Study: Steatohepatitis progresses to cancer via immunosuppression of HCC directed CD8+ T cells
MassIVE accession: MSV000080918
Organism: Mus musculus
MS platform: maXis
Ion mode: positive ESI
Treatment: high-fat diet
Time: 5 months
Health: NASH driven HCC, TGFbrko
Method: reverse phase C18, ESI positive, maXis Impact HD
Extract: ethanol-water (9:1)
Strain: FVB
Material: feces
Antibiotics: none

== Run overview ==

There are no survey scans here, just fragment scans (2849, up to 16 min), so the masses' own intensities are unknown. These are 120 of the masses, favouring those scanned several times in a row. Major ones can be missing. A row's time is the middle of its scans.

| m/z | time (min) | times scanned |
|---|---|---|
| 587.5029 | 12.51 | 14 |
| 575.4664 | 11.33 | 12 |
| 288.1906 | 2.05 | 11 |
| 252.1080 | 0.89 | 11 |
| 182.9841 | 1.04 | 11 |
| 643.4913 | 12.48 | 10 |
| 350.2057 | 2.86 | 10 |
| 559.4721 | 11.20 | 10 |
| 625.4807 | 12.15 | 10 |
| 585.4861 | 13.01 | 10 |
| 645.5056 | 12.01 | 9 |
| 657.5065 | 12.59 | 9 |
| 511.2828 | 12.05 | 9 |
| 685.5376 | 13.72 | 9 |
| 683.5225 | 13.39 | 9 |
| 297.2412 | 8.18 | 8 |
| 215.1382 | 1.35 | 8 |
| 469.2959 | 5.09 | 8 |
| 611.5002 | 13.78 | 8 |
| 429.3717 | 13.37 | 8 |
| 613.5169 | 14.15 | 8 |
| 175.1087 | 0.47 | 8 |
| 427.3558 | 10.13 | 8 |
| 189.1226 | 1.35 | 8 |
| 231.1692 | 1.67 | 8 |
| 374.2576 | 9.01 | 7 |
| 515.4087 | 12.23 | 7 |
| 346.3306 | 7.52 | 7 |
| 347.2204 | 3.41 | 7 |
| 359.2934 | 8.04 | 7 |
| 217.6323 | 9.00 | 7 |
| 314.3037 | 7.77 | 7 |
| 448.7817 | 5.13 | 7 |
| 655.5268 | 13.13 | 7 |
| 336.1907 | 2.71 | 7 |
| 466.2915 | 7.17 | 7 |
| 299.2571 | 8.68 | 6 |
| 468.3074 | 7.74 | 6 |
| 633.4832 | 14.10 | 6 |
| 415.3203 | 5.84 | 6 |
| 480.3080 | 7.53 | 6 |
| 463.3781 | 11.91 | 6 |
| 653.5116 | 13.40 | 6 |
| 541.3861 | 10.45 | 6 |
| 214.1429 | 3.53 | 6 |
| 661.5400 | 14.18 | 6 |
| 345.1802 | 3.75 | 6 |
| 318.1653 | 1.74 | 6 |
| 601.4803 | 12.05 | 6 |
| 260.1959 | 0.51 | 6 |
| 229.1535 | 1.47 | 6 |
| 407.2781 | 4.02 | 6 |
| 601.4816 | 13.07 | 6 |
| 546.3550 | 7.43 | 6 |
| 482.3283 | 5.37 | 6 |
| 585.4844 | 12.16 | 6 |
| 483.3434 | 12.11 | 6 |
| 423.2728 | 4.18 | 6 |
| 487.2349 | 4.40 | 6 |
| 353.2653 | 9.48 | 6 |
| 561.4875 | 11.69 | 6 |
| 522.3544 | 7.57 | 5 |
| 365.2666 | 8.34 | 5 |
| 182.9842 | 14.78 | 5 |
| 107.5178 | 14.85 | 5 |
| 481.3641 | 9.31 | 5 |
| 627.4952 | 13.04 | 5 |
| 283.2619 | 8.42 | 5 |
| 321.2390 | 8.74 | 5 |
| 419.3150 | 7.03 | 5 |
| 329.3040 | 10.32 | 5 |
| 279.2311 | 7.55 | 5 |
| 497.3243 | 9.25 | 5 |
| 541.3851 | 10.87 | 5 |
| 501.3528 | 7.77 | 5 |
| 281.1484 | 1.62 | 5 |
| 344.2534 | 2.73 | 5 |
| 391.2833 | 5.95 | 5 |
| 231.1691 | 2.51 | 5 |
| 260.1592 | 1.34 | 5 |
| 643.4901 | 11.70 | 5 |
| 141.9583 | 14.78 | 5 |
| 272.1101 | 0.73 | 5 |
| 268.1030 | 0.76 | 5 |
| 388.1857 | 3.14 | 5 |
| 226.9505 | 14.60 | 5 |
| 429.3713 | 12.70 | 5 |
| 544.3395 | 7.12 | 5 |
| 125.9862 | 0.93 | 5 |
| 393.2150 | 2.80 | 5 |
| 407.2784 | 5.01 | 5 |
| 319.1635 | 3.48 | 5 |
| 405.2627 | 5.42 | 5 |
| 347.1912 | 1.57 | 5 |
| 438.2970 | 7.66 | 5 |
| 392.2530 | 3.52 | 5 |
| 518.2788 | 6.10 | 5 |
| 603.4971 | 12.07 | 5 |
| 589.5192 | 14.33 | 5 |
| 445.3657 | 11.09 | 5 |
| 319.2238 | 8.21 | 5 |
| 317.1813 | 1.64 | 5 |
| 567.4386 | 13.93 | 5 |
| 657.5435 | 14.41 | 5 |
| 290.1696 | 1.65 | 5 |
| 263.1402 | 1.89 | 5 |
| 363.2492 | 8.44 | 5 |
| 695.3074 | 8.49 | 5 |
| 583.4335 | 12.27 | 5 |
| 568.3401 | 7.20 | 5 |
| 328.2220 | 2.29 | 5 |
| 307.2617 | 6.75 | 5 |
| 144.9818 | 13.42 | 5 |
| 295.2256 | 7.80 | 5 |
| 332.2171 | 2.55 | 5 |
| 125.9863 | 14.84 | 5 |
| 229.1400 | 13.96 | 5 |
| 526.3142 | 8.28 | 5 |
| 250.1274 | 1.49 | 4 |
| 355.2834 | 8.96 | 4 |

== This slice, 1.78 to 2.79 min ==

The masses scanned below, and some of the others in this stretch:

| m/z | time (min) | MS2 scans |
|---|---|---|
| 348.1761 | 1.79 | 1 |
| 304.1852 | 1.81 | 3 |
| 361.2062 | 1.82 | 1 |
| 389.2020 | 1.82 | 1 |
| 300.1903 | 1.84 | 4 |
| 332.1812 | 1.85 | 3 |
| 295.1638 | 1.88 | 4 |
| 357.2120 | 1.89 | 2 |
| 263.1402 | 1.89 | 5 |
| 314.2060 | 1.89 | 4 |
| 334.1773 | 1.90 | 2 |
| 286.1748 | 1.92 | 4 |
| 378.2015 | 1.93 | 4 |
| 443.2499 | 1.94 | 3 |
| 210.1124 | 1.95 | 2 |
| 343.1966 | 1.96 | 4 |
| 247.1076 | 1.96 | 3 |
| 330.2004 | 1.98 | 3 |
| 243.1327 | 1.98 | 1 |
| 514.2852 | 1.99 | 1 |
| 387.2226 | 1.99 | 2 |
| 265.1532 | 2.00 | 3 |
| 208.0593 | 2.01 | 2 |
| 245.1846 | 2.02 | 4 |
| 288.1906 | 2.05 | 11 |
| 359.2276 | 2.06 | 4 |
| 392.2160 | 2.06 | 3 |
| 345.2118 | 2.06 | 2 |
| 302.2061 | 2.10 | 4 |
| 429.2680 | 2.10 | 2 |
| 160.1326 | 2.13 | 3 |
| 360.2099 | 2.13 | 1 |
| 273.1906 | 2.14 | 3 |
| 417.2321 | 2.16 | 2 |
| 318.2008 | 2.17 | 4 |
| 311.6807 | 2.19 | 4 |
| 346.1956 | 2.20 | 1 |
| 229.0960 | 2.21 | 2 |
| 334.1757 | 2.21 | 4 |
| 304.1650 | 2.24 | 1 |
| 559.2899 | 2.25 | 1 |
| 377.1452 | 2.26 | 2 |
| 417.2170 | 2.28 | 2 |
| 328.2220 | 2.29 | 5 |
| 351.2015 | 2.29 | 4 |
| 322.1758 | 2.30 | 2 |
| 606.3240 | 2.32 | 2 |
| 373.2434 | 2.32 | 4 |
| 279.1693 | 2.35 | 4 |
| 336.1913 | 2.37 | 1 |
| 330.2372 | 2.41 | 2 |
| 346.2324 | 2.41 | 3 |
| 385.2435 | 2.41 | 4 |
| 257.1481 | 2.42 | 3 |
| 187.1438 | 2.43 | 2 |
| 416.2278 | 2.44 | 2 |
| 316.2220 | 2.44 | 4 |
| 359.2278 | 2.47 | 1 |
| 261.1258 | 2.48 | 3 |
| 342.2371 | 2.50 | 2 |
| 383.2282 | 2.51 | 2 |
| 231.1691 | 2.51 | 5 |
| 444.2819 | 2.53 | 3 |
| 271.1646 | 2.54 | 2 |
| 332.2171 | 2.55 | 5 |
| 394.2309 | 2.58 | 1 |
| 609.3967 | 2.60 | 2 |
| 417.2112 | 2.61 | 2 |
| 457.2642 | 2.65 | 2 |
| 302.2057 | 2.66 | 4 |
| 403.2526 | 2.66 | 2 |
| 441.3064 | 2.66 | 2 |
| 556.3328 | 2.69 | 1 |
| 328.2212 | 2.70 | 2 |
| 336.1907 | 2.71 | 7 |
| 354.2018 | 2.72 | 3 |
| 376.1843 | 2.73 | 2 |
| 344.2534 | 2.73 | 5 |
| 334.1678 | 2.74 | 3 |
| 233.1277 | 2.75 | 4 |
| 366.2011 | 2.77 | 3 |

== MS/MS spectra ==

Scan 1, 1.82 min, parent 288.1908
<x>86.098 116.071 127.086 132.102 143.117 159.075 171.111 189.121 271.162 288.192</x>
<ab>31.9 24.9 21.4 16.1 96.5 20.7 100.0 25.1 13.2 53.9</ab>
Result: Tentative composition C13H26N3O4+. This scan alone may not settle the call.

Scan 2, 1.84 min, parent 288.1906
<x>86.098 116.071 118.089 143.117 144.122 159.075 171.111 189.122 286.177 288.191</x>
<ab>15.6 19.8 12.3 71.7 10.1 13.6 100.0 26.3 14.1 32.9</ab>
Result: Tentative composition C13H26N3O4+. This scan alone may not settle the call.

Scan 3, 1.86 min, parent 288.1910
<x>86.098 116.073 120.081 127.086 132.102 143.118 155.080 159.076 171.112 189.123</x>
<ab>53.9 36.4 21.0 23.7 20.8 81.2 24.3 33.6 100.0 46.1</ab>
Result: Fragments with one fitting formula: 159.076 C6H11N2O3+, 143.118 C7H15N2O+. No confident formula. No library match.

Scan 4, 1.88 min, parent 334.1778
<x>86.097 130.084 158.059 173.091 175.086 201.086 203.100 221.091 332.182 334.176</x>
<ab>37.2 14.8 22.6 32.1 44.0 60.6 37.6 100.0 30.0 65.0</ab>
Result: Tentative composition C14H26N3O6+. What was isolated is the M+2 isotope of that ion. Confidence 0.54.

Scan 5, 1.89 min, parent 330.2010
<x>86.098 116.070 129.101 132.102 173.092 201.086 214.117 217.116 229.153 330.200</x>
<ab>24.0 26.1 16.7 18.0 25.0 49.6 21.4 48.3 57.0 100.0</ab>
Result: Tentative composition C15H28N3O5+. This scan alone may not settle the call.

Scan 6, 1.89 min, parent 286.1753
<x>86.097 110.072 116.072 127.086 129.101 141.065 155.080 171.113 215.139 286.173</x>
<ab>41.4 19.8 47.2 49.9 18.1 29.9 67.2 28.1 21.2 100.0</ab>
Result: Fragments with one fitting formula: 141.065 C6H9N2O2+, 116.072 C5H10NO2+, 86.097 C5H12N+. Possible markers: 86.097 (leucine or isoleucine immonium). No confident formula. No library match.

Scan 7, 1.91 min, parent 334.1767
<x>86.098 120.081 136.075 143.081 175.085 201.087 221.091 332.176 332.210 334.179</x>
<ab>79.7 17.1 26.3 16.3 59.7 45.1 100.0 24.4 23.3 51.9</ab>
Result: Ion C17H24N3O4+, likely [M+H]+ of C17H23N3O4; structure open. This scan alone may not settle the call. Confidence 0.76.
Assigned peaks: m/z 120.081 C8H10N+; m/z 143.081 C6H11N2O2+ (C11H13NO2 lost); m/z 201.087 C8H13N2O4+ (C9H11N lost); m/z 221.091 C11H13N2O3+ (C6H11NO lost); m/z 334.179 precursor

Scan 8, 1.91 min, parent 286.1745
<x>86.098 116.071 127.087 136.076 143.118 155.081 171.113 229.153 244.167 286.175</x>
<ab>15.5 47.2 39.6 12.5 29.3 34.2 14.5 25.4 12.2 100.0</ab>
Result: The ion is C13H24N3O4+. This scan alone may not settle the call.

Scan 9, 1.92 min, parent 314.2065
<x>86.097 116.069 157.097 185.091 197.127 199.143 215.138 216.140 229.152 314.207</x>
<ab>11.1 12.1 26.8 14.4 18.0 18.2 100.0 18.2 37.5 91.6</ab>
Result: Ion C15H28N3O4+, likely [M+H]+ of C15H27N3O4; structure open. Confidence 0.89.
Assigned peaks: m/z 86.097 C5H12N+; m/z 157.097 C7H13N2O2+ (C8H15NO2 lost); m/z 185.091 C8H13N2O3+ (C7H15NO lost); m/z 199.143 C10H19N2O2+ (C5H9NO2 lost); m/z 215.138 C10H19N2O3+ (C5H9NO lost); m/z 314.207 precursor

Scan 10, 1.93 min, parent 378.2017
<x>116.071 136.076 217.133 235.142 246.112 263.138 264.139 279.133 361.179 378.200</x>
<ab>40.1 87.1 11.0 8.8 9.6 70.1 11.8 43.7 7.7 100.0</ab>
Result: Tentative formulas, best first: C19H28N3O5+ 0.80. If right, neutral C19H27N3O5, [M+H]+. Under C19H28N3O5+: fragments: 279.133 C14H19N2O4+, 263.138 C14H19N2O3+, 246.112 C14H16NO3+, 217.133 C13H17N2O+, 136.076 C8H10NO+, 116.071 C5H10NO2+. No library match.

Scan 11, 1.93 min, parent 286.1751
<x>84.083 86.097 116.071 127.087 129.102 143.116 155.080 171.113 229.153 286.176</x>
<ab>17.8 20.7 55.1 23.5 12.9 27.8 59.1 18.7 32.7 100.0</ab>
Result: Ion C13H24N3O4+, likely [M+H]+ of C13H23N3O4; structure open.

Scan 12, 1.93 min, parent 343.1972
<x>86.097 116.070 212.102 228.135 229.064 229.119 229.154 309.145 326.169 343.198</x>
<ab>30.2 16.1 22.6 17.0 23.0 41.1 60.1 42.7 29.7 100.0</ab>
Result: Tentative composition C15H27N4O5+. Confidence 0.59.
Assigned peaks: m/z 86.097 C5H12N+; m/z 116.070 C5H10NO2+; m/z 212.102 C9H14N3O3+ (C6H13NO2 lost); m/z 228.135 C10H18N3O3+ (C5H9NO2 lost); m/z 229.119 C10H17N2O4+ (C5H10N2O lost); m/z 229.154 C11H21N2O3+ (C4H6N2O2 lost); m/z 343.198 precursor
Possible structures (probability): Asn-Pro-Ile, CCC(C)C(NC(=O)C1CCCN1C(=O)C(N)CC(N)=O)C(=O)O as [M+H]+, p=19%; CCC(C)C(NC(=O)C(NC(=O)C(N)CC(N)=O)C(C)CO)C(=O)O as [M+H-H2O]+ (in silico), p=4%; other, p=77%

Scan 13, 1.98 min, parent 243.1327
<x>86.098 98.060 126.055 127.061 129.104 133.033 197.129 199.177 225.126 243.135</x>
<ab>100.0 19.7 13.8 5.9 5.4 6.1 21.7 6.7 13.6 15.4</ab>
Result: The ion is C11H19N2O4+. This scan alone may not settle the call.

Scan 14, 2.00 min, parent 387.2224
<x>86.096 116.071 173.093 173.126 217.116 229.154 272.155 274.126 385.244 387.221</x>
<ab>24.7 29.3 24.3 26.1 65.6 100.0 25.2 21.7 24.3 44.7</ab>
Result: Fragments with one fitting formula: 116.071 C5H10NO2+, 86.096 C5H12N+. Possible markers: 86.096 (leucine or isoleucine immonium). No confident formula. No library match.

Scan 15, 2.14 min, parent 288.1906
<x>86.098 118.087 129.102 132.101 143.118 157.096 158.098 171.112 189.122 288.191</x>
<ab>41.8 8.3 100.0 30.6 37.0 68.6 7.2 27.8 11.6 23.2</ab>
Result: Ion C13H26N3O4+, likely [M+H]+ of C13H25N3O4; structure open. Confidence 0.99.
Assigned peaks: m/z 129.102 C6H13N2O+ (C7H13NO3 lost); m/z 132.101 C6H14NO2+ (C7H12N2O2 lost); m/z 143.118 C7H15N2O+ (C6H11NO3 lost); m/z 189.122 C8H17N2O3+ (C5H9NO lost); m/z 288.191 precursor
Possible structures for C13H25N3O4 [M+H]+ (probability): Gly-Val-Leu, CC(C)CC(NC(=O)C(NC(=O)CN)C(C)C)C(=O)O, p=16%; Gly-Leu-Val, CC(C)CC(NC(=O)CN)C(=O)NC(C(=O)O)C(C)C, p=11%; Gly-Val-Ile, CCC(C)C(NC(=O)C(NC(=O)CN)C(C)C)C(=O)O, p=9%; Gly-Ile-Val, CCC(C)C(NC(=O)CN)C(=O)NC(C(=O)O)C(C)C, p=7%; other, p=57%

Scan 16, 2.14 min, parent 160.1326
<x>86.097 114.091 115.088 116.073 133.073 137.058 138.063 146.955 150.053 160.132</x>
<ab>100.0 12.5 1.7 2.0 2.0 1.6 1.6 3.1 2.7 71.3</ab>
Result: The ion is C8H18NO2+. Confidence 1.00.
Assigned peaks: m/z 86.097 C5H12N+ (C3H6O2 lost); m/z 114.091 C6H12NO+ (C2H6O lost); m/z 160.132 precursor

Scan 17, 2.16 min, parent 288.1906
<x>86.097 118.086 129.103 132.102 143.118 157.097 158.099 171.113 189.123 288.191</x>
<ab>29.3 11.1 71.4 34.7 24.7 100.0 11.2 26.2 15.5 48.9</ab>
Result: Ion C13H26N3O4+, likely [M+H]+ of C13H25N3O4; structure open. Confidence 0.99. Likely class: Carboxylic acids and derivatives.
Assigned peaks: m/z 86.097 C5H12N+; m/z 118.086 C5H12NO2+ (C8H14N2O2 lost); m/z 129.103 C6H13N2O+ (C7H13NO3 lost); m/z 132.102 C6H14NO2+ (C7H12N2O2 lost); m/z 143.118 C7H15N2O+ (C6H11NO3 lost); m/z 157.097 C7H13N2O2+ (C6H13NO2 lost); m/z 171.113 C8H15N2O2+ (C5H11NO2 lost); m/z 189.123 C8H17N2O3+ (C5H9NO lost); m/z 288.191 precursor
Possible structures for C13H25N3O4 [M+H]+ (probability): Gly-Val-Leu, CC(C)CC(NC(=O)C(NC(=O)CN)C(C)C)C(=O)O, p=16%; Gly-Leu-Val, CC(C)CC(NC(=O)CN)C(=O)NC(C(=O)O)C(C)C, p=11%; Gly-Val-Ile, CCC(C)C(NC(=O)C(NC(=O)CN)C(C)C)C(=O)O, p=9%; Gly-Ile-Val, CCC(C)C(NC(=O)CN)C(=O)NC(C(=O)O)C(C)C, p=7%; other, p=57%

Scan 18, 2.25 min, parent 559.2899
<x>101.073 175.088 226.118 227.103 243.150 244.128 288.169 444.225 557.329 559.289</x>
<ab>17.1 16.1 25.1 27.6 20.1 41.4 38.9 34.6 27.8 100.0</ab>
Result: No confident formula. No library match.

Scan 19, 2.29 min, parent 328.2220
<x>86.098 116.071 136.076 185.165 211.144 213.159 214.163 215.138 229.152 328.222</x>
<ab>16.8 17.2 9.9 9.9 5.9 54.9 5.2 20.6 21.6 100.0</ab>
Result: Ion C16H30N3O4+, likely [M+H]+ of C16H29N3O4; structure open. Confidence 0.99.
Assigned peaks: m/z 116.071 C5H10NO2+; m/z 136.076 C8H10NO+ (C8H20N2O3 lost); m/z 185.165 C10H21N2O+ (C6H9NO3 lost); m/z 211.144 C11H19N2O2+ (C5H11NO2 lost); m/z 213.159 C11H21N2O2+ (C5H9NO2 lost); m/z 215.138 C10H19N2O3+ (C6H11NO lost); m/z 328.222 precursor
Possible structures for C16H29N3O4 [M+H]+ (probability): Leu-Val-Pro, CC(C)CC(N)C(=O)NC(C(=O)N1CCCC1C(=O)O)C(C)C, p=6%; Ile-Val-Pro, CCC(C)C(N)C(=O)NC(C(=O)N1CCCC1C(=O)O)C(C)C, p=4%; Val-Leu-Pro, CC(C)CC(NC(=O)C(N)C(C)C)C(=O)N1CCCC1C(=O)O, p=3%; other, p=87%

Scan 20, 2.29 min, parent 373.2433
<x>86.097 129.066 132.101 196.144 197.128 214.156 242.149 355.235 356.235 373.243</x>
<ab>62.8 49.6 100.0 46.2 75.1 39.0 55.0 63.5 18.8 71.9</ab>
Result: Ion C17H33N4O5+, likely [M+H]+ of C17H32N4O5; structure open. Confidence 0.95.
Assigned peaks: m/z 86.097 C5H12N+; m/z 129.066 C5H9N2O2+; m/z 196.144 C10H18N3O+ (C7H15NO4 lost); m/z 197.128 C10H17N2O2+ (C7H16N2O3 lost); m/z 214.156 C10H20N3O2+ (C7H13NO3 lost); m/z 242.149 C11H20N3O3+ (C6H13NO2 lost); m/z 355.235 C17H31N4O4+ (H2O lost); m/z 373.243 precursor
Possible structures for C17H32N4O5 [M+H]+ (probability): Gln-Leu-Leu, CC(C)CC(NC(=O)C(CC(C)C)NC(=O)C(N)CCC(N)=O)C(=O)O, p=6%; Gln-Ile-Leu, CCC(C)C(NC(=O)C(N)CCC(N)=O)C(=O)NC(CC(C)C)C(=O)O, p=4%; Gln-Leu-Ile, CCC(C)C(NC(=O)C(CC(C)C)NC(=O)C(N)CCC(N)=O)C(=O)O, p=3%; other, p=87%

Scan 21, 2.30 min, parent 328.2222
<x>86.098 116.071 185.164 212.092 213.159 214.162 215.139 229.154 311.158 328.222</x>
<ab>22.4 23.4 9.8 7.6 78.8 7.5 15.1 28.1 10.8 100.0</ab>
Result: Ion C16H30N3O4+, likely [M+H]+ of C16H29N3O4; structure open. Confidence 0.99.
Assigned peaks: m/z 116.071 C5H10NO2+; m/z 185.164 C10H21N2O+ (C6H9NO3 lost); m/z 212.092 C10H14NO4+ (C6H16N2 lost); m/z 213.159 C11H21N2O2+ (C5H9NO2 lost); m/z 215.139 C10H19N2O3+ (C6H11NO lost); m/z 229.154 C11H21N2O3+ (C5H9NO lost); m/z 328.222 precursor
Possible structures for C16H29N3O4 [M+H]+ (probability): Leu-Val-Pro, CC(C)CC(N)C(=O)NC(C(=O)N1CCCC1C(=O)O)C(C)C, p=6%; Ile-Val-Pro, CCC(C)C(N)C(=O)NC(C(=O)N1CCCC1C(=O)O)C(C)C, p=4%; Val-Leu-Pro, CC(C)CC(NC(=O)C(N)C(C)C)C(=O)N1CCCC1C(=O)O, p=3%; other, p=87%

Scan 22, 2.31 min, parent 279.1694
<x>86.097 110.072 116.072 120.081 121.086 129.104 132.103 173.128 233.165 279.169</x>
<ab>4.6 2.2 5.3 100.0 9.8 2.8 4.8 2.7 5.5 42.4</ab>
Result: [M+H]+ of H-Phe-Leu-OH (C15H22N2O3); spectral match. CC(C)CC(NC(=O)C(N)Cc1ccccc1)C(=O)O Alternative with the same formula: Phenylalanylisoleucine (CCC(C)C(NC(=O)C(N)Cc1ccccc1)C(=O)O).
Assigned peaks: m/z 86.097 C5H12N+ (C10H11NO3 lost); m/z 120.081 C8H10N+ (C7H13NO3 lost); m/z 132.103 C6H14NO2+ (C9H9NO lost); m/z 233.165 C14H21N2O+ (CH2O2 lost); m/z 279.169 precursor

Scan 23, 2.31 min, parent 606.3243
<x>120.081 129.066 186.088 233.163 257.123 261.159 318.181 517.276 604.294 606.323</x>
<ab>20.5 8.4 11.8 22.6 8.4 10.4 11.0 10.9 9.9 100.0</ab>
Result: Ion C28H44N7O8+, likely [M+H]+ of C28H43N7O8; structure open. Confidence 0.95. Likely class: Polypeptides.
Assigned peaks: m/z 120.081 C8H10N+; m/z 129.066 C5H9N2O2+; m/z 186.088 C7H12N3O3+; m/z 257.123 C9H21O8+; m/z 261.159 C15H21N2O2+; m/z 318.181 C17H24N3O3+; m/z 517.276 C25H37N6O6+ (C3H7NO2 lost); m/z 606.323 precursor

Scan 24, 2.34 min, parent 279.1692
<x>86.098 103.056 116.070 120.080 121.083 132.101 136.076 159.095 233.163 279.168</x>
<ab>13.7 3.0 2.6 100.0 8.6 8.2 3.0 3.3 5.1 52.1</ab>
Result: [M+H]+, C15H22N2O3, C(C)C(C)C(NC(=O)C(N)Cc1ccccc1)C(=O)O, Phenylalanylisoleucine [level 2] Alternative with the same formula: H-Phe-Leu-OH (CC(C)CC(NC(=O)C(N)Cc1ccccc1)C(=O)O).
Assigned peaks: m/z 120.080 C8H10N+ (C7H13NO3 lost); m/z 132.101 C6H14NO2+ (C9H9NO lost); m/z 136.076 C8H10NO+ (C7H13NO2 lost); m/z 279.168 precursor

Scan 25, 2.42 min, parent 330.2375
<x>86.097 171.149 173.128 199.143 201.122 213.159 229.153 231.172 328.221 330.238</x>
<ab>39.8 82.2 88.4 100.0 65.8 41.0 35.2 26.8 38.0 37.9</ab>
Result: Ion C16H32N3O4+, likely [M+H]+ of C16H31N3O4; structure open. Confidence 0.97.
Assigned peaks: m/z 86.097 C5H12N+; m/z 171.149 C9H19N2O+ (C7H13NO3 lost); m/z 173.128 C8H17N2O2+ (C8H15NO2 lost); m/z 199.143 C10H19N2O2+ (C6H13NO2 lost); m/z 213.159 C11H21N2O2+ (C5H11NO2 lost); m/z 231.172 C11H23N2O3+ (C5H9NO lost); m/z 330.238 precursor

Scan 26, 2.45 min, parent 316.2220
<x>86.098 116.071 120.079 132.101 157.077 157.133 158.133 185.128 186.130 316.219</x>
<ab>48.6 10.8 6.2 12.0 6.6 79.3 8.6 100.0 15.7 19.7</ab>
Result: Ion C15H30N3O4+, likely [M+H]+ of C15H29N3O4; structure open. Confidence 0.94.
Assigned peaks: m/z 116.071 C5H10NO2+; m/z 157.077 C10H9N2+; m/z 157.133 C8H17N2O+ (C7H13NO3 lost); m/z 185.128 C9H17N2O2+ (C6H13NO2 lost)

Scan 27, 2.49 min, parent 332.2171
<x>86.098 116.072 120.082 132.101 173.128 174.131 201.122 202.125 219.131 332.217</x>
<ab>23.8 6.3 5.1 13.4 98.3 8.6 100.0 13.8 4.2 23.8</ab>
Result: Ion C15H30N3O5+, likely [M+H]+ of C15H29N3O5; structure open. Confidence 0.99.
Assigned peaks: m/z 132.101 C6H14NO2+; m/z 173.128 C8H17N2O2+ (C7H13NO3 lost); m/z 201.122 C9H17N2O3+ (C6H13NO2 lost); m/z 332.217 precursor
Possible structures for C15H29N3O5 [M+H]+ (probability): Ser-Leu-Leu, CC(C)CC(NC(=O)C(CC(C)C)NC(=O)C(N)CO)C(=O)O, p=23%; Ser-Leu-Ile, CCC(C)C(NC(=O)C(CC(C)C)NC(=O)C(N)CO)C(=O)O, p=9%; Ser-Ile-Leu, CCC(C)C(NC(=O)C(N)CO)C(=O)NC(CC(C)C)C(=O)O, p=7%; Ser-Ile-Ile, CCC(C)C(NC(=O)C(NC(=O)C(N)CO)C(C)CC)C(=O)O, p=5%; other, p=56%

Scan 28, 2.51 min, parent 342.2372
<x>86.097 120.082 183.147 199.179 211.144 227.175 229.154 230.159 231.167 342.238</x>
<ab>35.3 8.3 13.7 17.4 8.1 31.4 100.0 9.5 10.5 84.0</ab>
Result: [M+H]+ of C17H31N3O4: diprotin A, CCC(C)C(N)C(=O)N1CCCC1C(=O)NC(C(=O)O)C(C)CC, or an isomer much like it. Confidence 0.91.
Assigned peaks: m/z 86.097 C5H12N+; m/z 211.144 C11H19N2O2+ (C6H13NO2 lost); m/z 227.175 C12H23N2O2+ (C5H9NO2 lost); m/z 229.154 C11H21N2O3+ (C6H11NO lost); m/z 342.238 precursor
Possible structures for C17H31N3O4 [M+H]+ (probability): diprotin A, CCC(C)C(N)C(=O)N1CCCC1C(=O)NC(C(=O)O)C(C)CC, p=32%; Leu-Pro-Ile, CCC(C)C(NC(=O)C1CCCN1C(=O)C(N)CC(C)C)C(=O)O, p=6%; Ile-Pro-Leu, CCC(C)C(N)C(=O)N1CCCC1C(=O)NC(CC(C)C)C(=O)O, p=4%; Leu-Pro-Leu, CC(C)CC(N)C(=O)N1CCCC1C(=O)NC(CC(C)C)C(=O)O, p=3%; other, p=55%

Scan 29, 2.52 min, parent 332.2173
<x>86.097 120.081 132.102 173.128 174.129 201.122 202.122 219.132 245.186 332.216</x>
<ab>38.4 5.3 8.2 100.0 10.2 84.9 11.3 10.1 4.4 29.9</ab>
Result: Ion C15H30N3O5+, likely [M+H]+ of C15H29N3O5; structure open. Confidence 0.97.
Assigned peaks: m/z 86.097 C5H12N+; m/z 120.081 C8H10N+; m/z 132.102 C6H14NO2+; m/z 173.128 C8H17N2O2+ (C7H13NO3 lost); m/z 201.122 C9H17N2O3+ (C6H13NO2 lost); m/z 202.122 C13H16NO+; m/z 245.186 C12H25N2O3+ (C3H5NO2 lost); m/z 332.216 precursor
Possible structures for C15H29N3O5 [M+H]+ (probability): Ser-Leu-Leu, CC(C)CC(NC(=O)C(CC(C)C)NC(=O)C(N)CO)C(=O)O, p=23%; Ser-Leu-Ile, CCC(C)C(NC(=O)C(CC(C)C)NC(=O)C(N)CO)C(=O)O, p=9%; Ser-Ile-Leu, CCC(C)C(NC(=O)C(N)CO)C(=O)NC(CC(C)C)C(=O)O, p=7%; Ser-Ile-Ile, CCC(C)C(NC(=O)C(NC(=O)C(N)CO)C(C)CC)C(=O)O, p=5%; other, p=56%

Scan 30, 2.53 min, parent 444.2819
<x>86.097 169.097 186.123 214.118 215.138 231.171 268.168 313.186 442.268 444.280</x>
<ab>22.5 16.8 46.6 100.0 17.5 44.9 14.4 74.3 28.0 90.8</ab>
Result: Ion C20H38N5O6+, likely [M+H]+ of C20H37N5O6; structure open. Confidence 0.97.
Assigned peaks: m/z 86.097 C5H12N+; m/z 169.097 C8H13N2O2+; m/z 186.123 C8H16N3O2+; m/z 214.118 C9H16N3O3+; m/z 215.138 C10H19N2O3+; m/z 231.171 C11H23N2O3+; m/z 268.168 C15H24O4+•; m/z 313.186 C14H25N4O4+ (C6H13NO2 lost); m/z 444.280 precursor

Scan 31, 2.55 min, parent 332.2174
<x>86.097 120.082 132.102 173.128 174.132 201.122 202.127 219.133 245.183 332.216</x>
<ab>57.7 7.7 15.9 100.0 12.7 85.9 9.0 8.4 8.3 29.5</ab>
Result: Ion C15H30N3O5+, likely [M+H]+ of C15H29N3O5; structure open. Confidence 0.97. Likely class: Carboxylic acids and derivatives.
Assigned peaks: m/z 86.097 C5H12N+; m/z 120.082 C8H10N+; m/z 132.102 C6H14NO2+; m/z 173.128 C8H17N2O2+ (C7H13NO3 lost); m/z 219.133 C9H19N2O4+ (C6H11NO lost); m/z 332.216 precursor
Possible structures for C15H29N3O5 [M+H]+ (probability): Ser-Leu-Leu, CC(C)CC(NC(=O)C(CC(C)C)NC(=O)C(N)CO)C(=O)O, p=23%; Ser-Leu-Ile, CCC(C)C(NC(=O)C(CC(C)C)NC(=O)C(N)CO)C(=O)O, p=9%; Ser-Ile-Leu, CCC(C)C(NC(=O)C(N)CO)C(=O)NC(CC(C)C)C(=O)O, p=7%; Ser-Ile-Ile, CCC(C)C(NC(=O)C(NC(=O)C(N)CO)C(C)CC)C(=O)O, p=5%; other, p=56%

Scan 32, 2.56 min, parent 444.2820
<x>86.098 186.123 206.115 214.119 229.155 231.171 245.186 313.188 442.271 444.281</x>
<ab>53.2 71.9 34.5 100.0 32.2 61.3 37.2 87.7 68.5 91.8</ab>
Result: Ion C20H38N5O6+, likely [M+H]+ of C20H37N5O6; structure open. Confidence 0.95.
Assigned peaks: m/z 186.123 C8H16N3O2+; m/z 214.119 C9H16N3O3+; m/z 229.155 C11H21N2O3+; m/z 231.171 C11H23N2O3+; m/z 245.186 C12H25N2O3+ (C8H13N3O3 lost); m/z 313.188 C14H25N4O4+ (C6H13NO2 lost); m/z 444.281 precursor

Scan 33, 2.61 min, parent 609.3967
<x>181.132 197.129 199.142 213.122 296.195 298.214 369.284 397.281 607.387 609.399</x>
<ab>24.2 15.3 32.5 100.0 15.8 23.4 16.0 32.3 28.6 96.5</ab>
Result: Ion C30H53N6O7+, likely [M+H]+ of C30H52N6O7; structure open. Confidence 0.78.
Assigned peaks: m/z 181.132 C8H15N5+•; m/z 197.129 C10H17N2O2+; m/z 397.281 C20H37N4O4+; m/z 609.399 precursor

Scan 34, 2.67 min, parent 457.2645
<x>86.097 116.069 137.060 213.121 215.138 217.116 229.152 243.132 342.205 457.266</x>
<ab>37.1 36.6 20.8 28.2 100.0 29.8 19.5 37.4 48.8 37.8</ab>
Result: Ion C21H37N4O7+, likely [M+H]+ of C21H36N4O7; structure open. Confidence 0.93. Likely class: Carboxylic acids and derivatives.
Assigned peaks: m/z 86.097 C5H12N+; m/z 137.060 C8H9O2+; m/z 215.138 C10H19N2O3+; m/z 243.132 C6H19N4O6+; m/z 457.266 precursor
Possible structures for C21H36N4O7 [M+H]+ (probability): CC(C)CC(NC(=O)C(N)CCC(=O)O)C(=O)NC(C(=O)N1CCCC1C(=O)O)C(C)C (in silico), p=7%; CCC(C)C(NC(=O)C(N)CCC(=O)O)C(=O)NC(C(=O)N1CCCC1C(=O)O)C(C)C (in silico), p=6%; other, p=87%

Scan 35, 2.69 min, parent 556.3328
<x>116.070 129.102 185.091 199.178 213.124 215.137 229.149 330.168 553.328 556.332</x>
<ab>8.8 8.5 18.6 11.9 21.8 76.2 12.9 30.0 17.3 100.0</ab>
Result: Tentative composition C26H46N5O8+. Confidence 0.59.
Assigned peaks: m/z 129.102 C6H13N2O+; m/z 185.091 C6H11N5O2+•; m/z 213.124 C10H17N2O3+; m/z 330.168 C16H26O7+•; m/z 556.332 precursor
Possible structures for C26H45N5O8 [M+H]+ (probability): CCC(C)C(N)C(=O)NC(C(=O)NC(CC(=O)O)C(=O)N1CCCC1C(=O)NC(C(=O)O)C(C)C)C(C)CC (in silico), p=11%; other, p=89%

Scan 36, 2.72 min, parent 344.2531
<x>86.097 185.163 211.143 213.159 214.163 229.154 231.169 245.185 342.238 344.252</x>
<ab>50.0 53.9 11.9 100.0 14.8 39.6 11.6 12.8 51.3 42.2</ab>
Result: Ion C17H34N3O4+, likely [M+H]+ of C17H33N3O4; structure open. Confidence 0.99.
Assigned peaks: m/z 86.097 C5H12N+; m/z 211.143 C11H19N2O2+ (C6H15NO2 lost); m/z 213.159 C11H21N2O2+ (C6H13NO2 lost); m/z 229.154 C11H21N2O3+ (C6H13NO lost); m/z 245.185 C12H25N2O3+ (C5H9NO lost); m/z 344.252 precursor

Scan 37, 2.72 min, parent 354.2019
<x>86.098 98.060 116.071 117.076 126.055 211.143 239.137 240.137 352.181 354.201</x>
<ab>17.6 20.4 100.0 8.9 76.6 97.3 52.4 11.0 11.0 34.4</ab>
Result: Ion C17H28N3O5+, likely [M+H]+ of C17H27N3O5; structure open. Confidence 0.95.
Assigned peaks: m/z 98.060 C5H8NO+; m/z 116.071 C5H10NO2+; m/z 126.055 C6H8NO2+; m/z 211.143 C11H19N2O2+ (C6H9NO3 lost); m/z 240.137 C16H18NO+; m/z 354.201 precursor
Possible structures for C17H27N3O5 [M+H]+ (probability): CCC(C)C(NC(=O)C1CCCN1C=O)C(=O)N1CCCC1C(=O)O (in silico), p=12%; CC(C)CC(NC(=O)C1CCCN1C=O)C(=O)N1CCCC1C(=O)O (in silico), p=6%; other, p=82%

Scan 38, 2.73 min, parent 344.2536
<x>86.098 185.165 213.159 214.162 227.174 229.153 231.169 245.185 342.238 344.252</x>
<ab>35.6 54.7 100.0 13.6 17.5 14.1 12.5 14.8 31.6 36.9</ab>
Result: Ion C17H34N3O4+, likely [M+H]+ of C17H33N3O4; structure open. Confidence 0.98.
Assigned peaks: m/z 185.165 C10H21N2O+ (C7H13NO3 lost); m/z 213.159 C11H21N2O2+ (C6H13NO2 lost); m/z 227.174 C12H23N2O2+ (C5H11NO2 lost); m/z 229.153 C11H21N2O3+ (C6H13NO lost); m/z 245.185 C12H25N2O3+ (C5H9NO lost); m/z 344.252 precursor

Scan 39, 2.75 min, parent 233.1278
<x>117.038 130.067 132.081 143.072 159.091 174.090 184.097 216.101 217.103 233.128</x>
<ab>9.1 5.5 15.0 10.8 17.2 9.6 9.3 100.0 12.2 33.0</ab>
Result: C13H16N2O2, seen as [M+H]+. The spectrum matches Tryptophan ethyl ester, c1ccc2[nH]cc(CC(N)C(=O)OCC)c2c1 (MSI level 2).
Assigned peaks: m/z 132.081 C9H10N+ (*Cc1c[nH]c2ccccc12); m/z 159.091 C10H11N2+ tryptophan immonium; m/z 174.090 C11H12NO+ (C2H5NO lost); m/z 216.101 C13H14NO2+ (NH3 lost); m/z 233.128 precursor

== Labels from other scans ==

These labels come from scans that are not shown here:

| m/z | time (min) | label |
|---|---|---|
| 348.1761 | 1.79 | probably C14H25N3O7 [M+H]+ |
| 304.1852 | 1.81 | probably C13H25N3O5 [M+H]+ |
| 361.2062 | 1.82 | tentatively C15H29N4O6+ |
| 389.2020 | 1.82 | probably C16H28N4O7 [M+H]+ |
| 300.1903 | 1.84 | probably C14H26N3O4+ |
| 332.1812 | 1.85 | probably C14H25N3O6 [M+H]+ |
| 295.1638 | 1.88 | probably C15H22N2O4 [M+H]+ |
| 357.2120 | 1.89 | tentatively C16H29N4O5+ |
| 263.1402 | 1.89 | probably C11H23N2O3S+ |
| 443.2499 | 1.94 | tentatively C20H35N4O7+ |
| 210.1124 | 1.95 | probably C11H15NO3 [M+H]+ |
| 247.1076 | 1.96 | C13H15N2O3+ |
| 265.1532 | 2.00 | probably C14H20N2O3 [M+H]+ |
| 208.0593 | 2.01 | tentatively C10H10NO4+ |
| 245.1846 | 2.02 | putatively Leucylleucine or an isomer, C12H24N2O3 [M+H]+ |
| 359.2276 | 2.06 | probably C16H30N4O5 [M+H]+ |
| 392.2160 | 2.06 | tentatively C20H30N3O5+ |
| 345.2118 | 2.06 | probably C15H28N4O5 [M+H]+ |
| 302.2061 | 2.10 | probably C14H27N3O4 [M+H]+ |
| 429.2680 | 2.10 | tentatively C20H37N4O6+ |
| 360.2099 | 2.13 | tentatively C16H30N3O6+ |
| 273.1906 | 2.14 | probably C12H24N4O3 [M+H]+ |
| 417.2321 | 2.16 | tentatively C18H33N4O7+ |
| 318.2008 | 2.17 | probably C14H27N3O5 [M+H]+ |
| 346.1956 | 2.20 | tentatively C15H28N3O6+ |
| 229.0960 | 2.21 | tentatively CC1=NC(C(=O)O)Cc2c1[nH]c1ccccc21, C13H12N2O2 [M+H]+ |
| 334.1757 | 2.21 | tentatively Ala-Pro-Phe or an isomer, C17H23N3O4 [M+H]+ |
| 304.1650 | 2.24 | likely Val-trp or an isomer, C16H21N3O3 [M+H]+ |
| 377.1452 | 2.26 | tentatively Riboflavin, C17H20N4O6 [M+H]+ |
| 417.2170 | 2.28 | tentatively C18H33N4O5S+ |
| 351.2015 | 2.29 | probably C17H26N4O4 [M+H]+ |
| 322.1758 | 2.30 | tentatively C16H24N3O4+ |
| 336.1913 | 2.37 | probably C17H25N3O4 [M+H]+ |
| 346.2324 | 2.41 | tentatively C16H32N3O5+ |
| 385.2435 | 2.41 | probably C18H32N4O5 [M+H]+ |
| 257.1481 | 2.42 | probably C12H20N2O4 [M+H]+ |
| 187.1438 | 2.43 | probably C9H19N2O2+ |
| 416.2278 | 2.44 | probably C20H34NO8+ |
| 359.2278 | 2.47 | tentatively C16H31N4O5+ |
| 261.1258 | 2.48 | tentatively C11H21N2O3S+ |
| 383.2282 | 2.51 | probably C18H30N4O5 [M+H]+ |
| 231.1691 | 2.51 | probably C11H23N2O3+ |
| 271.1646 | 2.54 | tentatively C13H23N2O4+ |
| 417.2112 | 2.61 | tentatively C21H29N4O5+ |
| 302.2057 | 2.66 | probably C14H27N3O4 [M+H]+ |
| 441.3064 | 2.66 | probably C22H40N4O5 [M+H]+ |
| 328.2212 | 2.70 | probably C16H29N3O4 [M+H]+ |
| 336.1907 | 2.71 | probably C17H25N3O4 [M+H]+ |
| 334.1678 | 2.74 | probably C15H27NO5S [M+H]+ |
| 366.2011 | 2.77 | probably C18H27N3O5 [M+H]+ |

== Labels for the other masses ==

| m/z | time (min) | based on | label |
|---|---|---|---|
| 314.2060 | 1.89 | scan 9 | probably C15H27N3O4 [M+H]+ |
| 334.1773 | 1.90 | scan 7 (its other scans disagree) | probably C17H23N3O4 [M+H]+ |
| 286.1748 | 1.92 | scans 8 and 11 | probably C13H23N3O4 [M+H]+ |
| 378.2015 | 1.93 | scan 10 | unknown |
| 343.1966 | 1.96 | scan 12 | tentatively C15H27N4O5+ |
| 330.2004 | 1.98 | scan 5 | tentatively C15H28N3O5+ |
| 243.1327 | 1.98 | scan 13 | probably C11H19N2O4+ |
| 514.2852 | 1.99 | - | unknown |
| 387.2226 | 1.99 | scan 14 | unknown |
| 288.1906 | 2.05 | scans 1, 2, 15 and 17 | probably C13H25N3O4 [M+H]+ |
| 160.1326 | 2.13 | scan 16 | C8H18NO2+ |
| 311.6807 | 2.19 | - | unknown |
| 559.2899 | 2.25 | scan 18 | unknown |
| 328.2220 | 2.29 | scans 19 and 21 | probably C16H29N3O4 [M+H]+ |
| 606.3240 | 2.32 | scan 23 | probably C28H43N7O8 [M+H]+ |
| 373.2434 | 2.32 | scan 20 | probably C17H32N4O5 [M+H]+ |
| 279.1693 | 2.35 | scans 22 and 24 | putatively H-Phe-Leu-OH or an isomer, C15H22N2O3 [M+H]+ |
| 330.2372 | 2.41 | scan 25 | probably C16H31N3O4 [M+H]+ |
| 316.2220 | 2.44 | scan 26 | probably C15H29N3O4 [M+H]+ |
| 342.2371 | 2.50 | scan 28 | diprotin A or an isomer, C17H31N3O4 [M+H]+ |
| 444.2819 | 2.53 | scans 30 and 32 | probably C20H37N5O6 [M+H]+ |
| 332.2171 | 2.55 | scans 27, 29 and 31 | probably C15H29N3O5 [M+H]+ |
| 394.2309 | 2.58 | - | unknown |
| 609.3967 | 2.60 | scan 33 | probably C30H52N6O7 [M+H]+ |
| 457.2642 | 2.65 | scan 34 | probably C21H36N4O7 [M+H]+ |
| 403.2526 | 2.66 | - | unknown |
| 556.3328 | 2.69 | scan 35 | tentatively C26H46N5O8+ |
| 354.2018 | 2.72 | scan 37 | probably C17H27N3O5 [M+H]+ |
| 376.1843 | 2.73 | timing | probably [M+Na]+ of the molecule that gives 354.2018 (C17H27N3O5) |
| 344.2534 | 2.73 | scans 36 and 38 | probably C17H33N3O4 [M+H]+ |
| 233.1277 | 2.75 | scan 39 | putatively Tryptophan ethyl ester, C13H16N2O2 [M+H]+ |

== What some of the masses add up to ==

- At 2.72 min, 2 masses probably come from one molecule, C17H27N3O5: 354.2018 [M+H]+ and 376.1843 [M+Na]+.